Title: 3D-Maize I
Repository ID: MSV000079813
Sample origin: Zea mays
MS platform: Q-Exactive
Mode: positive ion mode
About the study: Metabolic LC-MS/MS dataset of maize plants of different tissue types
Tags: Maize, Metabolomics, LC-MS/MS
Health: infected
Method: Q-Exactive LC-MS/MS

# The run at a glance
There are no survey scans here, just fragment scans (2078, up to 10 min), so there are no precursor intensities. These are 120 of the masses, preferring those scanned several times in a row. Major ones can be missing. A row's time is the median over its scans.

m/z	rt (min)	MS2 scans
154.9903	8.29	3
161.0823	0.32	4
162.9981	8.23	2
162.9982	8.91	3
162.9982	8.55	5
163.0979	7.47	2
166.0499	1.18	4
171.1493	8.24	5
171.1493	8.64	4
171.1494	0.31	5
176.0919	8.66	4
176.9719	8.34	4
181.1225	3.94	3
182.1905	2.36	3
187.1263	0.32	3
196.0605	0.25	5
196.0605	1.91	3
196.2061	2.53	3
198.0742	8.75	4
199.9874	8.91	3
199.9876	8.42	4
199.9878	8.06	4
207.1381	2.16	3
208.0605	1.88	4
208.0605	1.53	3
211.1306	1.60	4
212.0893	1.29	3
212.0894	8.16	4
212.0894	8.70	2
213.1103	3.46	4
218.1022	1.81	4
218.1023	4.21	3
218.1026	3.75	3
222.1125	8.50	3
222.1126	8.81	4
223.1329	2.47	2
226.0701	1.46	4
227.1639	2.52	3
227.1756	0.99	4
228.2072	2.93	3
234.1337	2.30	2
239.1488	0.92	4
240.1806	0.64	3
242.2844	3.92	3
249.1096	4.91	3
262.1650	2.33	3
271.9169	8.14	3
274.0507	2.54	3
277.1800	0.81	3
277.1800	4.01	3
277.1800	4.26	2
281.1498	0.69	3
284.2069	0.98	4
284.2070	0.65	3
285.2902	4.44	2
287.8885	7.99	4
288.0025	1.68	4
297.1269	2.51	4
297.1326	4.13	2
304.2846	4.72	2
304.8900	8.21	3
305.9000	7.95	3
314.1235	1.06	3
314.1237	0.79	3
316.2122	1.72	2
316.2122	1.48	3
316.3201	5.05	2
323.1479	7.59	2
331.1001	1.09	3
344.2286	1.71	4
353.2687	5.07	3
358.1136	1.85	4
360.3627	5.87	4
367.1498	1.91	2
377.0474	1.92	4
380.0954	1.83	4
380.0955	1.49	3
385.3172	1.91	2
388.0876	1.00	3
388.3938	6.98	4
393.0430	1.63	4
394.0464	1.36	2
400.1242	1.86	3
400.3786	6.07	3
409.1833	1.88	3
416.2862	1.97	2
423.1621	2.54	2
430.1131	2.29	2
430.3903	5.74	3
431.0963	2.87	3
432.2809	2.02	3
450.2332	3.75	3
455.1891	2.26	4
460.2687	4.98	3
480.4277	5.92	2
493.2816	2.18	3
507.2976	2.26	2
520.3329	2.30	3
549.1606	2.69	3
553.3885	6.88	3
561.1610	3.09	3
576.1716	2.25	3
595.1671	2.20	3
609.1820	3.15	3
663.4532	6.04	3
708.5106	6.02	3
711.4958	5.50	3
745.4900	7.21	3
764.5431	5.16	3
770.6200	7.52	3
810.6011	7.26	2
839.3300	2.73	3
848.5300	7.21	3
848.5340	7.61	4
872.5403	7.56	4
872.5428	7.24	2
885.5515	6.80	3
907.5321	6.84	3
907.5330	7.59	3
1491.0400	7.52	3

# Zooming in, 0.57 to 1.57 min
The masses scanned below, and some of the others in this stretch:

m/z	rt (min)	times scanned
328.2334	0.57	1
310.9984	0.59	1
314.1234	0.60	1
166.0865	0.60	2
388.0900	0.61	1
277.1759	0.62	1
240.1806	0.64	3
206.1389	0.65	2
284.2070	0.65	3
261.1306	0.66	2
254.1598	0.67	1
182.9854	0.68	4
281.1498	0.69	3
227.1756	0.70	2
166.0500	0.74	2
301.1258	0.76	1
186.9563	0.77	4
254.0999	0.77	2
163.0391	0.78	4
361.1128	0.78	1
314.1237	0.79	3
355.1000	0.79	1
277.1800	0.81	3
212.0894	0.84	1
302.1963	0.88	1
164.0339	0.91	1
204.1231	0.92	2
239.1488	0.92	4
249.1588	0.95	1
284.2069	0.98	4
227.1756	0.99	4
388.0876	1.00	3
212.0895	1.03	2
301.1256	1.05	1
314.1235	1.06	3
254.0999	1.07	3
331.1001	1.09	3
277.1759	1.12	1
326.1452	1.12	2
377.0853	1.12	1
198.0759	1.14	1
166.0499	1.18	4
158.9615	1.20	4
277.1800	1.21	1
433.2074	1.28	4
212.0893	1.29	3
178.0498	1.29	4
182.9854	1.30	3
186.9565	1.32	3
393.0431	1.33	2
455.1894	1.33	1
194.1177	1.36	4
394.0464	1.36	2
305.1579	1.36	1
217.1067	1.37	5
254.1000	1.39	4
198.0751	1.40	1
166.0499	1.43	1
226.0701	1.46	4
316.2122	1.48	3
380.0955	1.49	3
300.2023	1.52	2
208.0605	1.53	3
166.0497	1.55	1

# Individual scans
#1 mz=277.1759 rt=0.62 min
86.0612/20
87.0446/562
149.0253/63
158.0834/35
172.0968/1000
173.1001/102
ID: Ion formula probably C12H25N2O5+.
Peak formulas, by exact mass: 172.0968 C8H14NO3+; 87.0446 C4H7O2+

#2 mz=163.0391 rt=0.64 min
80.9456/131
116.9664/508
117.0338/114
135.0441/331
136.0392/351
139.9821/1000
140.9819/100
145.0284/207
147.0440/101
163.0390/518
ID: Ion formula probably C9H7O3+. Possibly formed in the source. Some main peaks are unassigned, so the spectrum may be mixed.

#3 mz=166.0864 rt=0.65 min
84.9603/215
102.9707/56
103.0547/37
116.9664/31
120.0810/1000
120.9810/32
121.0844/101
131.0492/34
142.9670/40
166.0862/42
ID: Likely Phenylalanine, NC(Cc1ccccc1)C(=O)O (C9H11NO2, [M+H]+).
Possible structures for C9H11NO2 [M+H]+ (probability): Phenylalanine, NC(Cc1ccccc1)C(=O)O 0.88; not listed 0.12
Peak formulas, by exact mass: 166.0862 C9H12NO2+ (precursor); 120.0810 C8H10N+ phenylalanine immonium

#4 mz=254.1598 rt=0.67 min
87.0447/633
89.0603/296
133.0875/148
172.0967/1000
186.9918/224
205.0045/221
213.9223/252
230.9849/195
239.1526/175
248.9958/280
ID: Ion formula probably C10H24NO6+.
Peak formulas, by exact mass: 172.0967 C8H14NO3+; 89.0603 C4H9O2+; 87.0447 C4H7O2+

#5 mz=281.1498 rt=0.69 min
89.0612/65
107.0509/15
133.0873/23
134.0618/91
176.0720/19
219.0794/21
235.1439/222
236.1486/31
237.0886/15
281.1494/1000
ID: Ion formula probably C14H21N2O4+. This scan alone may not settle the call.
Peak formulas, by exact mass: 281.1494 C14H21N2O4+ (precursor); 237.0886 C11H13N2O4+ (C3H8 lost); 235.1439 C13H19N2O2+ (CH2O2 lost); 176.0720 C10H10NO2+

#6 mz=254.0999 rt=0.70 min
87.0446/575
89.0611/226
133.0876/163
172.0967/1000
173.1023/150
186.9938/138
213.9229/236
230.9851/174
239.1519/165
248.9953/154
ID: Ion C10H17NNaO5+, likely [M+Na]+ of C10H17NO5; structure open.
Possible structures for C10H17NO5 [M+Na]+ (probability): 2-[acetyl(2-acetyloxyethyl)amino]ethyl acetate, CC(=O)OCCN(CCOC(C)=O)C(C)=O 0.45; not listed 0.55
Peak formulas, by exact mass: 172.0967 C8H14NO3+ (C2H3NaO2 lost); 87.0446 C4H7O2+

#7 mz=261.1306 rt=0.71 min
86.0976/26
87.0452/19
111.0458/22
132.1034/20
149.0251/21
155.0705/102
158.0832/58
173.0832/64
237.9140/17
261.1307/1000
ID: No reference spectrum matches. No formula scored well.

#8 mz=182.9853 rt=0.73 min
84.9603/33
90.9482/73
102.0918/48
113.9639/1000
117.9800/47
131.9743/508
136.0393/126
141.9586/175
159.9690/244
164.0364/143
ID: Likely inorganic or metal-containing ion.

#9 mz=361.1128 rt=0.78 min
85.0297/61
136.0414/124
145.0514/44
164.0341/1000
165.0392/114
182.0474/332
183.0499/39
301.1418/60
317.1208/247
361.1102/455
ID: Ion formula probably C13H22NaO10+. This scan alone may not settle the call. Some main peaks are unassigned, so the spectrum may be mixed.

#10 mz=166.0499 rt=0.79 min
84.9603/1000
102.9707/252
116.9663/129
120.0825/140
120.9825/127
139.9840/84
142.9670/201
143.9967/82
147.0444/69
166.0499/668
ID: Likely metal adduct ion.

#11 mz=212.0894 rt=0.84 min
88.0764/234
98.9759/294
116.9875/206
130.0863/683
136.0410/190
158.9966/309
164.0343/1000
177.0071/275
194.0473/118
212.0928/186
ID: Ion formula probably C8H15NNaO4+. Some main peaks are unassigned, so the spectrum may be mixed.

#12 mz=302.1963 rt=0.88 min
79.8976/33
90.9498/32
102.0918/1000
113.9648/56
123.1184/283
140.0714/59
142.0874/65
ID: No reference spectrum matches. Ranked ion formulas (unconfirmed): C15H28NO5+, score 0.54. If right, neutral C15H27NO5, [M+H]+. Under C15H28NO5+: assigned ions: 142.0874 C7H12NO2+, 140.0714 C7H10NO2+, 102.0918 C5H12NO+.

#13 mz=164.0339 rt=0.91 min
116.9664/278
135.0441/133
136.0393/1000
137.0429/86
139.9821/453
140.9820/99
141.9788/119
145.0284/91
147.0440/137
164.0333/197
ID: Ion formula probably C8H6NO3+.

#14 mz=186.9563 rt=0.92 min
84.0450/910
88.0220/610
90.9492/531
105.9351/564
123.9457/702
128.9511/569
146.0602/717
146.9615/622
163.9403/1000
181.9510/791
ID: Likely inorganic or metal-containing ion.

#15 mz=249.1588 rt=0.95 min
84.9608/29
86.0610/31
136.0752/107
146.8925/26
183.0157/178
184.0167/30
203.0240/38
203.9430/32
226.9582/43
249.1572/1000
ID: Ion formula probably C12H22N2NaO2+. Another ion of the same compound would help confirm this.

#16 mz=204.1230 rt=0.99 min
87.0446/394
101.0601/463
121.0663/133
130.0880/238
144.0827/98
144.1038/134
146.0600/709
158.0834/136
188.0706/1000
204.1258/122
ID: Ion formula probably C9H18NO4+. Some main peaks are unassigned, so the spectrum may be mixed.

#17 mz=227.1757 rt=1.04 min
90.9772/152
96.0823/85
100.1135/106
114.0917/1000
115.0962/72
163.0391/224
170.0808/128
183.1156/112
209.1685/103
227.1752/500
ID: Ion formula C12H23N2O2+; adduct and structure open.
Peak formulas, by exact mass: 227.1752 C12H23N2O2+ (precursor); 114.0917 C6H12NO+

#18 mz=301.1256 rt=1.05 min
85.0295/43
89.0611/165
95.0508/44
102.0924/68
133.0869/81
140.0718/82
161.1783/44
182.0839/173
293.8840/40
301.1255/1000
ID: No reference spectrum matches. No formula scored well. By mass alone: 133.0869 C6H13O3+, 85.0295 C4H5O2+. Possible markers: 133.0869 (polyethylene glycol unit).

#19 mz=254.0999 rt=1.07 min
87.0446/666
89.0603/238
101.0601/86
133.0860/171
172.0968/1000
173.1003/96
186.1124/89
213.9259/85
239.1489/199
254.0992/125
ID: Ion C10H17NNaO5+, likely [M+Na]+ of C10H17NO5; structure open. This scan alone may not settle the call.
Possible structures for C10H17NO5 [M+Na]+ (probability): 2-[acetyl(2-acetyloxyethyl)amino]ethyl acetate, CC(=O)OCCN(CCOC(C)=O)C(C)=O 0.29; not listed 0.71
Peak formulas, by exact mass: 254.0992 C10H17NNaO5+ (precursor); 186.1124 C9H16NO3+ (CHNaO2 lost); 172.0968 C8H14NO3+ (C2H3NaO2 lost); 133.0860 C6H13O3+; 101.0601 C5H9O2+; 89.0603 C4H9O2+; 87.0446 C4H7O2+

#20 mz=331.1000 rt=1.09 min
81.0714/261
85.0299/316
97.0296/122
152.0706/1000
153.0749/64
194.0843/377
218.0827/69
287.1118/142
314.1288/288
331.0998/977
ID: Ion formula C12H20NaO9+; adduct and structure open. This scan alone may not settle the call.

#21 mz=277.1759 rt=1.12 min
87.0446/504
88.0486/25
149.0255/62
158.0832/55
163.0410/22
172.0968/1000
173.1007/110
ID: Ion formula probably C12H25N2O5+.
Peak formulas, by exact mass: 172.0968 C8H14NO3+; 87.0446 C4H7O2+

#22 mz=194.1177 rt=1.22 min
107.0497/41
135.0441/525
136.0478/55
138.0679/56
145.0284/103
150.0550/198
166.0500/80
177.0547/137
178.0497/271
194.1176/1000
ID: Ion formula probably C11H16NO2+.
Peak formulas, by exact mass: 194.1176 C11H16NO2+ (precursor); 150.0550 C8H8NO2+ (C3H8 lost); 138.0679 C8H10O2+•; 135.0441 C8H7O2+ (C3H9N lost); 107.0497 C7H7O+ (C4H9NO lost)

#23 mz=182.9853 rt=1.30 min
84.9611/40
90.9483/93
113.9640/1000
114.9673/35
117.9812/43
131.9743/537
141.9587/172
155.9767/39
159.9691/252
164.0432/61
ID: Likely inorganic or metal-containing ion.

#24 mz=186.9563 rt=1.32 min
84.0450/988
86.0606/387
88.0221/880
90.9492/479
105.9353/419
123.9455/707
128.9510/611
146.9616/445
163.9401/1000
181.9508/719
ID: Likely inorganic or metal-containing ion.

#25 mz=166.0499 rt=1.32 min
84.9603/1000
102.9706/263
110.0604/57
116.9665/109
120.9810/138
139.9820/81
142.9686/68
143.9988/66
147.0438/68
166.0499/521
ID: Likely metal adduct ion.

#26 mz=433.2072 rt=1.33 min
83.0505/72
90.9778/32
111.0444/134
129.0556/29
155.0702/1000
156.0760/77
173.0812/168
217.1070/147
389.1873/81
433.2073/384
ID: [M+H]+ of C20H32O10; best candidate, uncertain: 1,4,7,14,17,20-hexaoxacyclohexacosane-8,13,21,26-tetrone, O=C1CCCCC(=O)OCCOCCOC(=O)CCCCC(=O)OCCOCCO1.
Possible structures for C20H32O10 [M+H]+ (probability): 1,4,7,14,17,20-hexaoxacyclohexacosane-8,13,21,26-tetrone, O=C1CCCCC(=O)OCCOCCOC(=O)CCCCC(=O)OCCOCCO1 0.66; not listed 0.34
Peak formulas, by exact mass: 433.2073 C20H33O10+ (precursor); 217.1070 C10H17O5+; 173.0812 C8H13O4+; 155.0702 C8H11O3+; 111.0444 C6H7O2+

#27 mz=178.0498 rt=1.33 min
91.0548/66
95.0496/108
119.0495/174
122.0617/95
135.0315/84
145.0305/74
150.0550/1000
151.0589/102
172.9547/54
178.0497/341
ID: Ion formula C9H8NO3+; adduct and structure open. This scan alone may not settle the call.
Possible structures (probability): 5-Methoxyisatin, COc1ccc2c(c1)C(=O)C(=O)N2 as [M+H]+ 0.09; 2-Hydroxy-7-methoxy-2H-1,4-benzoxazin-3(4H)-one, COc1ccc2c(c1)OC(O)C(=O)N2 as [M+H-H2O]+ 0.03; not listed 0.88
Peak formulas, by exact mass: 178.0497 C9H8NO3+ (precursor); 150.0550 C8H8NO2+ (CO lost); 119.0495 C8H7O+ (CHNO2 lost); 95.0496 C6H7O+ (C3HNO2 lost); 91.0548 C7H7+ (C2HNO3 lost)

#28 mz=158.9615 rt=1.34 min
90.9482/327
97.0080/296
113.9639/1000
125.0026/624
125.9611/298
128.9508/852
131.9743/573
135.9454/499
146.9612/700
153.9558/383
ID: Likely salt cluster ion.

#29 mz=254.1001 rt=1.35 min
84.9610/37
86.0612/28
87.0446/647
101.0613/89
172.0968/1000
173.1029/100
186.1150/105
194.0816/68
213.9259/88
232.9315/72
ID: Ion C10H17NNaO5+, likely [M+Na]+ of C10H17NO5; structure open. This scan alone may not settle the call.
Possible structures for C10H17NO5 [M+Na]+ (probability): 2-[acetyl(2-acetyloxyethyl)amino]ethyl acetate, CC(=O)OCCN(CCOC(C)=O)C(C)=O 0.29; not listed 0.71
Peak formulas, by exact mass: 194.0816 C10H12NO3+; 172.0968 C8H14NO3+ (C2H3NaO2 lost); 87.0446 C4H7O2+

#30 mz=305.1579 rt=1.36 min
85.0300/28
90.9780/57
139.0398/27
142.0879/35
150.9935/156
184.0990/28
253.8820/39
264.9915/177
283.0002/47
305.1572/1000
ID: Ion formula probably C12H26NaO7+. Another ion of the same compound would help confirm this.

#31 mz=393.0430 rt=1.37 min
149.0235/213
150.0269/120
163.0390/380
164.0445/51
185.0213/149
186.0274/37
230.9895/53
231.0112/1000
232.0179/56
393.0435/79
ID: [M+Na]+ of C15H14O11; best candidate, uncertain: 2-O-Caffeoylhydroxycitric acid, O=C(O)CC(O)(C(=O)O)C(OC(=O)C=Cc1ccc(O)c(O)c1)C(=O)O.
Possible structures for C15H14O11 [M+Na]+ (probability): 2-O-Caffeoylhydroxycitric acid, O=C(O)CC(O)(C(=O)O)C(OC(=O)C=Cc1ccc(O)c(O)c1)C(=O)O 0.59; not listed 0.41
Peak formulas, by exact mass: 393.0435 C15H14NaO11+ (precursor); 231.0112 C6H8NaO8+; 185.0213 C9H6NaO3+; 163.0390 C9H7O3+; 149.0235 C8H5O3+

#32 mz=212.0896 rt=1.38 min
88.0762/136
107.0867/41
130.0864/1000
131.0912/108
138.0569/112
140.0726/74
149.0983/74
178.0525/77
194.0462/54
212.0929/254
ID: Ion formula probably C8H15NNaO4+.
Possible structures for C8H15NO4 [M+Na]+ (probability): CC(=O)OCCN(CCO)C(C)=O (in silico) 0.14; not listed 0.86
Peak formulas, by exact mass: 130.0864 C6H12NO2+ (C2H3NaO2 lost); 107.0867 C8H11+; 88.0762 C4H10NO+

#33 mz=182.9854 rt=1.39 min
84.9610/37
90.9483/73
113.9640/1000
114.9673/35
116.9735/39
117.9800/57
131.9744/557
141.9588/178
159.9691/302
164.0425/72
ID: Likely inorganic or metal-containing ion.

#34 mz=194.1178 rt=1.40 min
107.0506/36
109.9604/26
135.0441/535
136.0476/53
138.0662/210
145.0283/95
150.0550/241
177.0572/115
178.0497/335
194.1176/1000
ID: Ion formula C11H16NO2+; adduct and structure open.

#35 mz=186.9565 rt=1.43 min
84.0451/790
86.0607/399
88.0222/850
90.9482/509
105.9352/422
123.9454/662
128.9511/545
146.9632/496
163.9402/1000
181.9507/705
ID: Likely inorganic or metal-containing ion.

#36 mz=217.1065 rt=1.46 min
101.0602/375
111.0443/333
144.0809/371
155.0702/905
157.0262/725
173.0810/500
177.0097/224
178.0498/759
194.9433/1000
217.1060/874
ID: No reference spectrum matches. No formula scored well. By mass alone: 101.0602 C5H9O2+.

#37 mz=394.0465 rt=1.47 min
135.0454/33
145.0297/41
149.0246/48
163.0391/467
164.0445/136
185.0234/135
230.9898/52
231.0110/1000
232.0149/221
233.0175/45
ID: [M+Na]+ of C15H14O11; best candidate, uncertain: 2-O-Caffeoylhydroxycitric acid, O=C(O)CC(O)(C(=O)O)C(OC(=O)C=Cc1ccc(O)c(O)c1)C(=O)O. What was isolated is the M+1 isotope of that ion.

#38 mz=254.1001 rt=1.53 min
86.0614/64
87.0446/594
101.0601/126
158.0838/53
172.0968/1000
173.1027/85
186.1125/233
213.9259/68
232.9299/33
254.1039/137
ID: [M+Na]+ of C10H17NO5; best candidate, uncertain: 2-[acetyl(2-acetyloxyethyl)amino]ethyl acetate, CC(=O)OCCN(CCOC(C)=O)C(C)=O.
Possible structures for C10H17NO5 [M+Na]+ (probability): 2-[acetyl(2-acetyloxyethyl)amino]ethyl acetate, CC(=O)OCCN(CCOC(C)=O)C(C)=O 0.64; not listed 0.36
Peak formulas, by exact mass: 186.1125 C9H16NO3+ (CHNaO2 lost); 172.0968 C8H14NO3+ (C2H3NaO2 lost); 101.0601 C5H9O2+; 87.0446 C4H7O2+

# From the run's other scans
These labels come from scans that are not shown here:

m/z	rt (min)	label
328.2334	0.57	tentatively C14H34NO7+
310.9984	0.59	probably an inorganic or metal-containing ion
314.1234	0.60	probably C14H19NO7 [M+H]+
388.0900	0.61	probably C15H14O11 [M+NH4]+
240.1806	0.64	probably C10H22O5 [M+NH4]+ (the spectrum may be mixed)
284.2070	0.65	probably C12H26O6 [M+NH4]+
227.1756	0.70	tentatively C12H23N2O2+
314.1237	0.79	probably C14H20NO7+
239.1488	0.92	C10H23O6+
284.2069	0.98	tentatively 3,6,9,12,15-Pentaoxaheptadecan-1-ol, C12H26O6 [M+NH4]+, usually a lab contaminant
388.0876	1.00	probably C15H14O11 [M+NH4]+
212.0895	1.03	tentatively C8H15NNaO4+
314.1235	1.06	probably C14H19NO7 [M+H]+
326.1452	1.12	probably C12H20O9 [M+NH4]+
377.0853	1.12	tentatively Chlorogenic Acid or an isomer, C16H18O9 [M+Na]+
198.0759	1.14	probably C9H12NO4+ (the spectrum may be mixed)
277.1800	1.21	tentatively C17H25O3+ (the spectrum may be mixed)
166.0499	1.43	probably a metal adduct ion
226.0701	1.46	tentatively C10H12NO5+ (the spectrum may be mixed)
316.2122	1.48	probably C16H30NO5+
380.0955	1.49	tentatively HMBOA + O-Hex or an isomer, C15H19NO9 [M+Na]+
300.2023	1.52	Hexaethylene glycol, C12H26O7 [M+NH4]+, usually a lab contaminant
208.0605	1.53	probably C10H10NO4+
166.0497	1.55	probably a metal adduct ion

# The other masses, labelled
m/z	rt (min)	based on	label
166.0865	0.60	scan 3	likely Phenylalanine, C9H11NO2 [M+H]+
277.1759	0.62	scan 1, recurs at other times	tentatively C12H25N2O5+ (perhaps background, or a peak's tail)
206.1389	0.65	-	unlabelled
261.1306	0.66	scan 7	unlabelled
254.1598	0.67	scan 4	tentatively C10H24NO6+
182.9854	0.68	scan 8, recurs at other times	probably an inorganic or metal-containing ion (perhaps background, or a peak's tail)
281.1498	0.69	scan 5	tentatively C14H21N2O4+
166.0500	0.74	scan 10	probably a metal adduct ion
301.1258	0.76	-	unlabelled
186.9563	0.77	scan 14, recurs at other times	probably an inorganic or metal-containing ion (perhaps background, or a peak's tail)
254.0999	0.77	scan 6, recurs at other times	probably C10H17NO5 [M+Na]+ (perhaps background, or a peak's tail)
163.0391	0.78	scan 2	tentatively C9H7O3+ (the spectrum may be mixed)
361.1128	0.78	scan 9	tentatively C13H22NaO10+ (the spectrum may be mixed)
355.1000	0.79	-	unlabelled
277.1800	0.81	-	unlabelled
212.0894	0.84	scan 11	tentatively C8H15NNaO4+ (the spectrum may be mixed)
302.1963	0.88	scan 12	unlabelled
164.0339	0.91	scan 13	tentatively C8H6NO3+
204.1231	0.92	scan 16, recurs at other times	tentatively C9H18NO4+ (the spectrum may be mixed) (perhaps background, or a peak's tail)
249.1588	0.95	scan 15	tentatively C12H22N2NaO2+
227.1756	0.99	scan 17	C12H23N2O2+
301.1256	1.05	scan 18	unlabelled
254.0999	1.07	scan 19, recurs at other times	probably C10H17NO5 [M+Na]+ (perhaps background, or a peak's tail)
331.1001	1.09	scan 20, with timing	probably [M+Na]+ of the molecule that gives 326.1452 (C12H20O9)
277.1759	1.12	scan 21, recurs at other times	tentatively C12H25N2O5+ (perhaps background, or a peak's tail)
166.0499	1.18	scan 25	probably a metal adduct ion
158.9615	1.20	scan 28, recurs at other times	probably a salt cluster ion (perhaps background, or a peak's tail)
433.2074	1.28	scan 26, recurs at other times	tentatively 1,4,7,14,17,20-hexaoxacyclohexacosane-8,13,21,26-tetrone, C20H32O10 [M+H]+, usually a lab contaminant (perhaps background, or a peak's tail)
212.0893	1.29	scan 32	tentatively C8H15NNaO4+
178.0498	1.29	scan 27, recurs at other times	probably C9H8NO3+ (perhaps background, or a peak's tail)
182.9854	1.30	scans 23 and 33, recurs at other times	probably an inorganic or metal-containing ion (perhaps background, or a peak's tail)
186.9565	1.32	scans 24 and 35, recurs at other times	probably an inorganic or metal-containing ion (perhaps background, or a peak's tail)
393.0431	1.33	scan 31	tentatively 2-O-Caffeoylhydroxycitric acid, C15H14O11 [M+Na]+
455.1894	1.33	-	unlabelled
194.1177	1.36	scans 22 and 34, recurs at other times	tentatively C11H16NO2+ (perhaps background, or a peak's tail)
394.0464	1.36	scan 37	perhaps an isotope peak of C15H14NaO11+
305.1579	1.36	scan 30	tentatively C12H26NaO7+
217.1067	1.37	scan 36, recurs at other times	unlabelled (perhaps background, or a peak's tail)
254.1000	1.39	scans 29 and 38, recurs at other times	tentatively 2-[acetyl(2-acetyloxyethyl)amino]ethyl acetate, C10H17NO5 [M+Na]+, usually a lab contaminant (perhaps background, or a peak's tail)
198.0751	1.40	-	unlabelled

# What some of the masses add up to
- At 1.12 min, 2 masses probably come from one molecule, C12H20O9: 326.1452 [M+NH4]+ and 331.1001 [M+Na]+.